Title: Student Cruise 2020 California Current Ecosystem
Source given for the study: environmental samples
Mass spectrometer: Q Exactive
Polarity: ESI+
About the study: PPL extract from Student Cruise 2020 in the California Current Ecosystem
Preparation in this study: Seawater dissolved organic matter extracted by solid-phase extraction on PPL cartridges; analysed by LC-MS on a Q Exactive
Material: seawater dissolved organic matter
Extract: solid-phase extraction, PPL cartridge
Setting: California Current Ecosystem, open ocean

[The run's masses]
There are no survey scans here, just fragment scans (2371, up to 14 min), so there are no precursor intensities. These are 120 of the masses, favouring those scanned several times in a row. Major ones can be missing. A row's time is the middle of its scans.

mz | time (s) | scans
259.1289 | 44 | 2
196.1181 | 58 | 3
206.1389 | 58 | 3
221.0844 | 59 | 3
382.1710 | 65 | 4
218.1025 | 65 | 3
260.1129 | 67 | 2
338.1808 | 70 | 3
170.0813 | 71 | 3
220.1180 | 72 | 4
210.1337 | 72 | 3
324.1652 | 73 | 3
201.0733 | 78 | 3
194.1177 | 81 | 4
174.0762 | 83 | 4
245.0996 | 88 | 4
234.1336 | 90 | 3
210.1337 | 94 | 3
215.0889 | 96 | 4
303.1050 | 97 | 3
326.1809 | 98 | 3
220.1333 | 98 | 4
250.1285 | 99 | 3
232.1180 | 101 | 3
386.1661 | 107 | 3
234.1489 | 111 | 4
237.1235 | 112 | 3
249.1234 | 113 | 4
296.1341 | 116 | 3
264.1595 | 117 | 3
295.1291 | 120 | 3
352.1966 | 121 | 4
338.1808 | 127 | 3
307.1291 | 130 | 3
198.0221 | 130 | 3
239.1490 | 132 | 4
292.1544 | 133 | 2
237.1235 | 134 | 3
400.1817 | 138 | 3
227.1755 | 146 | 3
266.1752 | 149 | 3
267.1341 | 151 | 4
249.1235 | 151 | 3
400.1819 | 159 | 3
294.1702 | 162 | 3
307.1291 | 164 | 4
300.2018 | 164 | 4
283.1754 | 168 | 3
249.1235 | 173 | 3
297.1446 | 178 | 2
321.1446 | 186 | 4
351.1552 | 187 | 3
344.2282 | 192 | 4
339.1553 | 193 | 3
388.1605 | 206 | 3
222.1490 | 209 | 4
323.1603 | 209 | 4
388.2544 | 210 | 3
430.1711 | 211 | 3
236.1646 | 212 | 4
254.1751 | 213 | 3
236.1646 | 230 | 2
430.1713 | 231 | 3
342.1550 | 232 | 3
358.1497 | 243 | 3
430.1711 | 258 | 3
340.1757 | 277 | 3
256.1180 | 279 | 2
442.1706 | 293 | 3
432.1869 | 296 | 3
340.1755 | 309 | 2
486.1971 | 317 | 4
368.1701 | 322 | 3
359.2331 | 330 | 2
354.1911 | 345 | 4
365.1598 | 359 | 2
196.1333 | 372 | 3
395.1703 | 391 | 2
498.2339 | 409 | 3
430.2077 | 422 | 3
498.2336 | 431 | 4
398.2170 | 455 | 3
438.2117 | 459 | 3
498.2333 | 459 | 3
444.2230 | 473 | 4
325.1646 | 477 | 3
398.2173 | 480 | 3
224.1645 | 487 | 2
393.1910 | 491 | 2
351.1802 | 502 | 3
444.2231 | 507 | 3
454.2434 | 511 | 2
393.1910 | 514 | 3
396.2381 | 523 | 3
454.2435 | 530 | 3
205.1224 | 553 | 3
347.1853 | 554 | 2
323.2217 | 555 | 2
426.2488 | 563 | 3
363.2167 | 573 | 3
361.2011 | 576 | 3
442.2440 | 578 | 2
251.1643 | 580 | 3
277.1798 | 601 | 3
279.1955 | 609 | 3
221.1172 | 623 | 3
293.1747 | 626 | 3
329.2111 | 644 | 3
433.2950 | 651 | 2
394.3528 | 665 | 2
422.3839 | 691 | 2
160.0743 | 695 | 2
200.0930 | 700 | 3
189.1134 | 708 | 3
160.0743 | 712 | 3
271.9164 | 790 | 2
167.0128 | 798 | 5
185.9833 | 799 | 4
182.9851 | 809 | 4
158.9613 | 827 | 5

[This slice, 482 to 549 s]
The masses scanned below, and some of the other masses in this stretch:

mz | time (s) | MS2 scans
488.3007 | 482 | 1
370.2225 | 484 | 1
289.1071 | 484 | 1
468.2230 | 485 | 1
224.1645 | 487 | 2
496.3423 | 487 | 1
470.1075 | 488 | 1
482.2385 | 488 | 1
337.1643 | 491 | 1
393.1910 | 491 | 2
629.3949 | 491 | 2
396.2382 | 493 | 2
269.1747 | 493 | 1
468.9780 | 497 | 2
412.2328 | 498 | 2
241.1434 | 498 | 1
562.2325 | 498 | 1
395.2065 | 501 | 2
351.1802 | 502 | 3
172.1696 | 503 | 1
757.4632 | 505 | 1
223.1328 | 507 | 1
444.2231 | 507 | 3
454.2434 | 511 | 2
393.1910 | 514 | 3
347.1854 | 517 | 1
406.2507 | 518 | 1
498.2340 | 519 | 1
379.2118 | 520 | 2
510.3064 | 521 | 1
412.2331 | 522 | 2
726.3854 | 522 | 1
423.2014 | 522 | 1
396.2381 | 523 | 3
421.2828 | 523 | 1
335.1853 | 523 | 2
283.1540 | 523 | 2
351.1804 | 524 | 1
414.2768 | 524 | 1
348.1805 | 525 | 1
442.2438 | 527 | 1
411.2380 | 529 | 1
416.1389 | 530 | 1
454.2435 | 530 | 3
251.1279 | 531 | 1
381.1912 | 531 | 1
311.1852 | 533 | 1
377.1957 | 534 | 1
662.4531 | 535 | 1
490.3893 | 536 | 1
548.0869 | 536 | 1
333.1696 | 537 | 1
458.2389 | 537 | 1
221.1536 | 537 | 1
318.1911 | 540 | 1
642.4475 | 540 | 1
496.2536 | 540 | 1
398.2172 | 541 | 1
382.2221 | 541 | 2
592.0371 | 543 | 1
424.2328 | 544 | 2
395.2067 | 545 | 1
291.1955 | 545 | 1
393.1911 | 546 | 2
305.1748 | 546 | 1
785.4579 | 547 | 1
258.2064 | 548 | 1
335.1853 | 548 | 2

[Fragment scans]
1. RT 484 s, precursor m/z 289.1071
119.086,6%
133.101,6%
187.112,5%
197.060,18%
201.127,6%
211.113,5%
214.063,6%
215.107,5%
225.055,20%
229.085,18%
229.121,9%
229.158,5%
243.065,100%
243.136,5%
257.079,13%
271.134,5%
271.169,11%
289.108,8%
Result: Likely formula C16H16O5 ([M+H]+, ion C16H17O5+). (p = 0.85).
Assigned peaks:
  119.086 = C9H11+
  133.101 = C10H13+
  187.112 = C13H15O+
  197.060 = C13H9O2+
  201.127 = C14H17O+
  211.113 = C15H15O+
  215.107 = C14H15O2+
  225.055 = C14H9O3+
  243.065 = C14H11O4+
  289.108 = C16H17O5+ (precursor)

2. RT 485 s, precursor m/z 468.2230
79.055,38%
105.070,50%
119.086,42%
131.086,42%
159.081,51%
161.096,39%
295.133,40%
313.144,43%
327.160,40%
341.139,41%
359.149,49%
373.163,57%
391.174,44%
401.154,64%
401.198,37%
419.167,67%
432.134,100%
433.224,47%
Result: Likely formula C23H30O9 ([M+NH4]+, ion C23H34NO9+).

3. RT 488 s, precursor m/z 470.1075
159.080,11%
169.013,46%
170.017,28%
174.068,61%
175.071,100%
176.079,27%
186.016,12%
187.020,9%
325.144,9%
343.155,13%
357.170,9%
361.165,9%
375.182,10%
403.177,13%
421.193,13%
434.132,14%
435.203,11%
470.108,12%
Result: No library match. No formula scored well. Mass differences fit HCl to 434.132.

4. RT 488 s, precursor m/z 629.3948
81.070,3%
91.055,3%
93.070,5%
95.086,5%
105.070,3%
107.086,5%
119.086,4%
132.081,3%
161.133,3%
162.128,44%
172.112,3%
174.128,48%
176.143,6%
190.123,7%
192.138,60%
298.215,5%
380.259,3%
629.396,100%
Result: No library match. Formula candidates: C39H53N2O5+ 0.44. Fragments with one fitting formula: 174.128 C12H16N+, 162.128 C11H16N+, 161.133 C12H17+, 119.086 C9H11+, 107.086 C8H11+, 95.086 C7H11+, 93.070 C7H9+, 91.055 C7H7+.

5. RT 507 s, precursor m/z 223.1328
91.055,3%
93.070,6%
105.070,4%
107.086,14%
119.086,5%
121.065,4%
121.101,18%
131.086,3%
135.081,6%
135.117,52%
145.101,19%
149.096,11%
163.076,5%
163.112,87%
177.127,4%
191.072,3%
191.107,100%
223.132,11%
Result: Composition C13H19O3+; not identified further. A better scan would help confirm this. (p = 0.98).
Assigned peaks:
  93.070 = C7H9+
  107.086 = C8H11+
  119.086 = C9H11+
  121.065 = C8H9O+
  121.101 = C9H13+
  135.081 = C9H11O+
  135.117 = C10H15+
  149.096 = C10H13O+
  163.076 = C10H11O2+
  163.112 = C11H15O+
  177.127 = C12H17O+
  191.107 = C12H15O2+
  223.132 = C13H19O3+ (precursor)

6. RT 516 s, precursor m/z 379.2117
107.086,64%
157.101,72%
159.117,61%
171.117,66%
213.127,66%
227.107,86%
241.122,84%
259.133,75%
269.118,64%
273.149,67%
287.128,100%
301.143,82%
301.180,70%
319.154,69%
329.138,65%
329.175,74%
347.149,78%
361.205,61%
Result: Tentative composition C21H31O6+. (p = 0.65).
Assigned peaks:
  107.086 = C8H11+
  157.101 = C12H13+
  159.117 = C12H15+
  171.117 = C13H15+
  213.127 = C15H17O+
  259.133 = C16H19O3+
  273.149 = C17H21O3+
  301.143 = C18H21O4+
  301.180 = C19H25O3+
  319.154 = C18H23O5+
  329.175 = C20H25O4+

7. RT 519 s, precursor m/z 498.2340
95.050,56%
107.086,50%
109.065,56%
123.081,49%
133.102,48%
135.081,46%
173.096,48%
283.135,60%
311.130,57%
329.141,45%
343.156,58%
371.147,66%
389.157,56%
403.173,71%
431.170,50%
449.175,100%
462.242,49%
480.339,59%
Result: Tentative composition C24H36NO10+. A better scan would help confirm this. (p = 0.80).
Assigned peaks:
  95.050 = C6H7O+
  107.086 = C8H11+
  109.065 = C7H9O+
  123.081 = C8H11O+
  133.102 = C10H13+
  135.081 = C9H11O+
  173.096 = C12H13O+
  431.170 = C23H27O8+

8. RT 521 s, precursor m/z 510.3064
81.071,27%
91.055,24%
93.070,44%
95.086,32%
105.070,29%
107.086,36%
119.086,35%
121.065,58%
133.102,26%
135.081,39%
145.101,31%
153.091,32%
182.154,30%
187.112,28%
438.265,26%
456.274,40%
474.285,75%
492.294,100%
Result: Likely formula C27H43NO8 ([M+H]+, ion C27H44NO8+). (p = 0.72).
Assigned peaks:
  81.071 = C6H9+
  91.055 = C7H7+
  93.070 = C7H9+
  95.086 = C7H11+
  105.070 = C8H9+
  107.086 = C8H11+
  119.086 = C9H11+
  121.065 = C8H9O+
  133.102 = C10H13+
  135.081 = C9H11O+
  153.091 = C9H13O2+
  182.154 = C11H20NO+
  187.112 = C13H15O+
  438.265 = C27H36NO4+
  456.274 = C24H40O8+•
  474.285 = C27H40NO6+

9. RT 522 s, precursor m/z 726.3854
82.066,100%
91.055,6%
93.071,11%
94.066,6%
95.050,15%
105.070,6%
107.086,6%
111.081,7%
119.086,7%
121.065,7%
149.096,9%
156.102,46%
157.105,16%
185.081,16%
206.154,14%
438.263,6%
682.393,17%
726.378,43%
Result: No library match. Formula candidates: C40H56NO11+ 0.54; C41H60NO6S2+ 0.41. Top candidate: [M+H]+ of C40H55NO11. Assuming C40H56NO11+: peaks explained: 206.154 C13H20NO+, 185.081 C9H13O4+, 156.102 C8H14NO2+, 149.096 C10H13O+, 121.065 C8H9O+, 119.086 C9H11+, 111.081 C7H11O+, 107.086 C8H11+, 105.070 C8H9+, 95.050 C6H7O+, 94.066 C6H8N+, 93.071 C7H9+, 91.055 C7H7+, 82.066 C5H8N+.

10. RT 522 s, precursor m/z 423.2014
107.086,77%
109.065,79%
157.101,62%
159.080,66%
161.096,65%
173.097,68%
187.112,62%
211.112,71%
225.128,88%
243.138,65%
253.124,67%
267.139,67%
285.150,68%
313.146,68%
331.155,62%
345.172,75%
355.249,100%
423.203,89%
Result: Likely formula C22H30O8 ([M+H]+, ion C22H31O8+). (p = 0.94).
Assigned peaks:
  107.086 = C8H11+
  109.065 = C7H9O+
  157.101 = C12H13+
  159.080 = C11H11O+
  161.096 = C11H13O+
  173.097 = C12H13O+
  187.112 = C13H15O+
  211.112 = C15H15O+
  225.128 = C16H17O+
  285.150 = C18H21O3+
  313.146 = C19H21O4+
  331.155 = C19H23O5+
  345.172 = C20H25O5+
  423.203 = C22H31O8+ (precursor)

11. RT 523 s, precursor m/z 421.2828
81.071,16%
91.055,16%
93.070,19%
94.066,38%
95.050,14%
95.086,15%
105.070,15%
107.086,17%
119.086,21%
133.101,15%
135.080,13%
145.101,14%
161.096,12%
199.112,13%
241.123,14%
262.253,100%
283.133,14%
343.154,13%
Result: Tentative composition C20H42N2O5P+. (p = 0.70).
Assigned peaks:
  81.071 = C6H9+
  91.055 = C7H7+
  93.070 = C7H9+
  94.066 = C6H8N+
  95.050 = C6H7O+
  95.086 = C7H11+
  105.070 = C8H9+
  107.086 = C8H11+
  119.086 = C9H11+
  133.101 = C10H13+
  135.080 = C9H11O+
  161.096 = C11H13O+
  199.112 = C14H15O+
  262.253 = C18H32N+

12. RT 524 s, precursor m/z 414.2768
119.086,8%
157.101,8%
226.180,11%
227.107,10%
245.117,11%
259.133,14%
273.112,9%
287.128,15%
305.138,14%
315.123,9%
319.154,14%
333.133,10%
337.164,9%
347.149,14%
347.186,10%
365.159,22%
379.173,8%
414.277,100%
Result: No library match. No formula scored well. Fragments with one fitting formula: 157.101 C12H13+, 119.086 C9H11+.

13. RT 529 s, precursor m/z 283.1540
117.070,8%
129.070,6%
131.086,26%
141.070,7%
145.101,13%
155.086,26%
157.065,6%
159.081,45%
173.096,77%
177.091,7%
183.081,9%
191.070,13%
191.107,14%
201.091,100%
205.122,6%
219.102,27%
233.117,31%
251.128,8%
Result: Likely formula C15H22O5 ([M+H]+, ion C15H23O5+). (p = 0.89).
Assigned peaks:
  117.070 = C9H9+
  129.070 = C10H9+
  131.086 = C10H11+
  141.070 = C11H9+
  155.086 = C12H11+
  173.096 = C12H13O+
  177.091 = C11H13O2+
  183.081 = C13H11O+
  191.107 = C12H15O2+
  201.091 = C13H13O2+
  205.122 = C13H17O2+
  219.102 = C13H15O3+
  233.117 = C14H17O3+
  251.128 = C14H19O4+

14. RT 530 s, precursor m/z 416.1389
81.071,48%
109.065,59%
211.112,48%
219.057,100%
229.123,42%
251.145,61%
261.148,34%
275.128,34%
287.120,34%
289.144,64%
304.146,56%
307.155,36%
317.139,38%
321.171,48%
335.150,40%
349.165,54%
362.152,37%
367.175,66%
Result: Reads as calcium adduct ion (CaC17H29N2O5Cl+). (p = 0.56)

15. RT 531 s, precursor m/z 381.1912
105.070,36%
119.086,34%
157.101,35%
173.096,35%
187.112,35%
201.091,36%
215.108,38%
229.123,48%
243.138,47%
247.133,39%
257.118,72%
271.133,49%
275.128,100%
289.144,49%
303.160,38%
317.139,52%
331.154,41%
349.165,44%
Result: Likely formula C20H28O7 ([M+H]+, ion C20H29O7+). (p = 0.87).
Assigned peaks:
  105.070 = C8H9+
  119.086 = C9H11+
  157.101 = C12H13+
  173.096 = C12H13O+
  187.112 = C13H15O+
  201.091 = C13H13O2+
  215.108 = C14H15O2+
  229.123 = C15H17O2+
  243.138 = C16H19O2+
  247.133 = C15H19O3+
  271.133 = C17H19O3+
  275.128 = C16H19O4+
  289.144 = C17H21O4+
  303.160 = C18H23O4+
  317.139 = C18H21O5+
  331.154 = C19H23O5+
  349.165 = C19H25O6+

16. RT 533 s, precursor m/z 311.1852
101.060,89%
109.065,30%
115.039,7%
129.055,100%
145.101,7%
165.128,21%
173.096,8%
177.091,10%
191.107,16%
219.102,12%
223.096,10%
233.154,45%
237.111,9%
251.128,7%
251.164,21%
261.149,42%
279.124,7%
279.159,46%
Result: Likely formula C17H26O5 ([M+H]+, ion C17H27O5+). (p = 0.81).
Assigned peaks:
  101.060 = C5H9O2+
  109.065 = C7H9O+
  115.039 = C5H7O3+
  129.055 = C6H9O3+
  165.128 = C11H17O+
  177.091 = C11H13O2+
  191.107 = C12H15O2+
  233.154 = C15H21O2+
  251.128 = C14H19O4+
  251.164 = C15H23O3+
  261.149 = C16H21O3+

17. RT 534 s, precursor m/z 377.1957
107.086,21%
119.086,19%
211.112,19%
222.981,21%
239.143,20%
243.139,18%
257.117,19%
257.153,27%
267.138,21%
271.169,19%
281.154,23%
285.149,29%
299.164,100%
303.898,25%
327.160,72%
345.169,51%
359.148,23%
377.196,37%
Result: Likely formula C21H28O6 ([M+H]+, ion C21H29O6+). (p = 0.87). Class: Prenol lipids.
Assigned peaks:
  107.086 = C8H11+
  119.086 = C9H11+
  211.112 = C15H15O+
  239.143 = C17H19O+
  243.139 = C16H19O2+
  267.138 = C18H19O2+
  281.154 = C19H21O2+
  285.149 = C18H21O3+
  327.160 = C20H23O4+
  377.196 = C21H29O6+ (precursor)

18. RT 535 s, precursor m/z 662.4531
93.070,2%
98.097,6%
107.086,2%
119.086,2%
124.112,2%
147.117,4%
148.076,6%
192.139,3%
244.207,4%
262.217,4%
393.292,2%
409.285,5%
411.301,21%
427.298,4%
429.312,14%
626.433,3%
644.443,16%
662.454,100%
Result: Tentative composition C40H60N3O5+. (p = 0.81).
Assigned peaks:
  93.070 = C7H9+
  98.097 = C6H12N+
  107.086 = C8H11+
  119.086 = C9H11+
  124.112 = C8H14N+
  147.117 = C11H15+
  148.076 = C9H10NO+
  192.139 = C12H18NO+
  244.207 = C17H26N+
  262.217 = C17H28NO+
  393.292 = C26H37N2O+
  409.285 = C26H37N2O2+
  411.301 = C26H39N2O2+
  427.298 = C26H39N2O3+
  429.312 = C26H41N2O3+
  626.433 = C40H56N3O3+
  644.443 = C40H58N3O4+
  662.454 = C40H60N3O5+ (precursor)

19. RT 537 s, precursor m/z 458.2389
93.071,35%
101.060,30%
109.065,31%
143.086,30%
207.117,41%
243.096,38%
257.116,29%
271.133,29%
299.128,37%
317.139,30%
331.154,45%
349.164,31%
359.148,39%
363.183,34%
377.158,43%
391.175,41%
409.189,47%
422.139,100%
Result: Composition C22H36NO9+; not identified further. (p = 0.98).
Assigned peaks:
  93.071 = C7H9+
  101.060 = C5H9O2+
  109.065 = C7H9O+
  143.086 = C11H11+
  207.117 = C16H15+
  331.154 = C19H23O5+

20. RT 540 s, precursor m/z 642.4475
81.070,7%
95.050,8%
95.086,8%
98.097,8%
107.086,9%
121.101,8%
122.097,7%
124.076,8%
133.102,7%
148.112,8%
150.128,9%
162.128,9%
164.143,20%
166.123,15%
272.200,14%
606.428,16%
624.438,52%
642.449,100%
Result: Tentative composition C37H60N3O6+. (p = 0.54).
Assigned peaks:
  81.070 = C6H9+
  95.050 = C6H7O+
  95.086 = C7H11+
  98.097 = C6H12N+
  107.086 = C8H11+
  121.101 = C9H13+
  122.097 = C8H12N+
  124.076 = C7H10NO+
  133.102 = C10H13+
  148.112 = C10H14N+
  150.128 = C10H16N+
  162.128 = C11H16N+
  164.143 = C11H18N+
  166.123 = C10H16NO+
  606.428 = C37H56N3O4+
  624.438 = C37H58N3O5+
  642.449 = C37H60N3O6+ (precursor)

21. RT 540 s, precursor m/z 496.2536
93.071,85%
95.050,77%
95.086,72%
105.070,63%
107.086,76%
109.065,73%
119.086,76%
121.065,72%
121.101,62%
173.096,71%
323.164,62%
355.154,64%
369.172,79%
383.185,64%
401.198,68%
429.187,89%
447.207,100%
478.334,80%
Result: Composition C25H38NO9+; not identified further. (p = 1.00).
Assigned peaks:
  93.071 = C7H9+
  95.050 = C6H7O+
  95.086 = C7H11+
  105.070 = C8H9+
  107.086 = C8H11+
  109.065 = C7H9O+
  119.086 = C9H11+
  121.065 = C8H9O+
  121.101 = C9H13+
  173.096 = C12H13O+
  369.172 = C22H25O5+
  401.198 = C23H29O6+

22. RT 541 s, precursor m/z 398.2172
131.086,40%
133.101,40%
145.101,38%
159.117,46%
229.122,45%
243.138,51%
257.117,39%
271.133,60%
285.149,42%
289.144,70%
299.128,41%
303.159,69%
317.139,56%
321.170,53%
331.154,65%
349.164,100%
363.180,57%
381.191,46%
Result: Likely formula C20H28O7 ([M+NH4]+, ion C20H32NO7+). (p = 0.97).
Assigned peaks:
  131.086 = C10H11+
  133.101 = C10H13+
  159.117 = C12H15+
  271.133 = C17H19O3+
  285.149 = C18H21O3+
  289.144 = C17H21O4+
  299.128 = C18H19O4+
  303.159 = C18H23O4+
  317.139 = C18H21O5+
  321.170 = C18H25O5+
  331.154 = C19H23O5+
  381.191 = C20H29O7+

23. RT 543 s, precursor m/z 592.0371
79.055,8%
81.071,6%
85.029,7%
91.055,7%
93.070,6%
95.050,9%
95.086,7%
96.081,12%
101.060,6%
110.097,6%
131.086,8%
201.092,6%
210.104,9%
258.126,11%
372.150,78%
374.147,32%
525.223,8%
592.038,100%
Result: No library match. No formula scored well. Fragments with one fitting formula: 131.086 C10H11+, 110.097 C7H12N+, 101.060 C5H9O2+, 96.081 C6H10N+, 95.086 C7H11+, 95.050 C6H7O+, 93.070 C7H9+, 91.055 C7H7+, 85.029 C4H5O2+, 81.071 C6H9+, 79.055 C6H7+.

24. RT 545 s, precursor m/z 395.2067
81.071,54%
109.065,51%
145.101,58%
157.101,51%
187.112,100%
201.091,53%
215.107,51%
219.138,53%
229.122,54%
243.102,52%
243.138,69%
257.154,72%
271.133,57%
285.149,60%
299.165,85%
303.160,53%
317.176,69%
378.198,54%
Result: Likely formula C21H30O7 ([M+H]+, ion C21H31O7+). (p = 0.87).
Assigned peaks:
  81.071 = C6H9+
  109.065 = C7H9O+
  157.101 = C12H13+
  187.112 = C13H15O+
  201.091 = C13H13O2+
  215.107 = C14H15O2+
  219.138 = C14H19O2+
  257.154 = C17H21O2+
  285.149 = C18H21O3+
  299.165 = C19H23O3+
  303.160 = C18H23O4+
  317.176 = C19H25O4+

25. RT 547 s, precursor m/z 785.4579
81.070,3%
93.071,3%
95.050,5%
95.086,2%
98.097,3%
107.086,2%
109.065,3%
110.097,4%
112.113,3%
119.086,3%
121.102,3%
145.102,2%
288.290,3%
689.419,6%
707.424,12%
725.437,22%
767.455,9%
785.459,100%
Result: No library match. No formula scored well. Mass differences fit C2H4O2 to 725.437. Fragments with one fitting formula: 121.102 C9H13+, 119.086 C9H11+, 112.113 C7H14N+, 110.097 C7H12N+, 109.065 C7H9O+, 107.086 C8H11+, 98.097 C6H12N+, 95.086 C7H11+, 95.050 C6H7O+, 93.071 C7H9+, 81.070 C6H9+.

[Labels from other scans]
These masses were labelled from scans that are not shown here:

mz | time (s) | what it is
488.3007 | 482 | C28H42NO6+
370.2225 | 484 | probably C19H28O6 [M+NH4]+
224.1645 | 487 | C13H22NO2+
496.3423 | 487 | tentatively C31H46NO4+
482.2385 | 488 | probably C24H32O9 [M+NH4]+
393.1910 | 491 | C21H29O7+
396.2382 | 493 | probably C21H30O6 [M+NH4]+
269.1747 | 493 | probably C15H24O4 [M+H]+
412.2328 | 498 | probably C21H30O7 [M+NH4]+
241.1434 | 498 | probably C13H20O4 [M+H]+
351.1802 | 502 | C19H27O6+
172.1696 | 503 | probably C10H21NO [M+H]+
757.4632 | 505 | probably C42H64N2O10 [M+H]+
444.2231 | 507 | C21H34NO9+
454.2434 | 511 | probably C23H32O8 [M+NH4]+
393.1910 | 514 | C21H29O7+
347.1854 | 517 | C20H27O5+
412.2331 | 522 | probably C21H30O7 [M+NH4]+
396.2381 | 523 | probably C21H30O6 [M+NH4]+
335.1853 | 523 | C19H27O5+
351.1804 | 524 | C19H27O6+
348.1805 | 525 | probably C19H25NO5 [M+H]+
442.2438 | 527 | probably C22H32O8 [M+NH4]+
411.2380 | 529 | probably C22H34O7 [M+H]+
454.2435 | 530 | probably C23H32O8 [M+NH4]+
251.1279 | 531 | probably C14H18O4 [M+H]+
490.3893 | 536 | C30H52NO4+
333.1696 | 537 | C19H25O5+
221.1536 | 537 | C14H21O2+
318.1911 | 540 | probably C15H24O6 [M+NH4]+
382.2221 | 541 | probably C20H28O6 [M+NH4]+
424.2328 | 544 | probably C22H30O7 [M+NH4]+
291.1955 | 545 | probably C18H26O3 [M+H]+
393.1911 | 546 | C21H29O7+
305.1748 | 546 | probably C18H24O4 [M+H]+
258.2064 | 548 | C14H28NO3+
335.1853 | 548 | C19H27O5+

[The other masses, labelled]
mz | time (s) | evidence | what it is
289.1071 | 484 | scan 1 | probably C16H16O5 [M+H]+
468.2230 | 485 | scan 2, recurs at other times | probably C23H30O9 [M+NH4]+ (perhaps background, or a peak's tail)
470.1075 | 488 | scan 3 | not assigned
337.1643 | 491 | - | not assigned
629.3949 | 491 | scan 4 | not assigned
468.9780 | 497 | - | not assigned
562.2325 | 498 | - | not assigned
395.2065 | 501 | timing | probably [M+H]+ of the molecule that gives 412.2328 (C21H30O7)
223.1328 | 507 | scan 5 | probably C13H19O3+
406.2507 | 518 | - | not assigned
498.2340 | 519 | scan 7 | tentatively C24H36NO10+
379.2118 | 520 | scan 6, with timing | probably [M+H]+ of the molecule that gives 396.2381 (C21H30O6)
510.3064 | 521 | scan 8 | probably C27H43NO8 [M+H]+
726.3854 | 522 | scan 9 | not assigned
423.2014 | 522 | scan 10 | probably C22H30O8 [M+H]+
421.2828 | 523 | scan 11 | tentatively C20H42N2O5P+
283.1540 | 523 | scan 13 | probably C15H22O5 [M+H]+
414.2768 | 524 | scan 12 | not assigned
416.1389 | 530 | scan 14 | probably a calcium adduct ion
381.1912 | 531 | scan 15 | probably C20H28O7 [M+H]+
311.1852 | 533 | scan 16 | probably C17H26O5 [M+H]+
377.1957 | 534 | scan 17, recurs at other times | probably C21H28O6 [M+H]+ (perhaps background, or a peak's tail)
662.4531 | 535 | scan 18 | tentatively C40H60N3O5+
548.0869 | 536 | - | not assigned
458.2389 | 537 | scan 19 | C22H36NO9+
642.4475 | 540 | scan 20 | tentatively C37H60N3O6+
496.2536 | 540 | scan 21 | C25H38NO9+
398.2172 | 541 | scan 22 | probably C20H28O7 [M+NH4]+
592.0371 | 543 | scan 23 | not assigned
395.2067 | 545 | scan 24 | probably C21H30O7 [M+H]+
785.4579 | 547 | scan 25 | not assigned

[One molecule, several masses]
- At 498 s, 2 masses probably come from one molecule, C21H30O7: 412.2328 [M+NH4]+ and 395.2065 [M+H]+.
- At 523 s, 2 masses probably come from one molecule, C21H30O6: 396.2381 [M+NH4]+ and 379.2118 [M+H]+.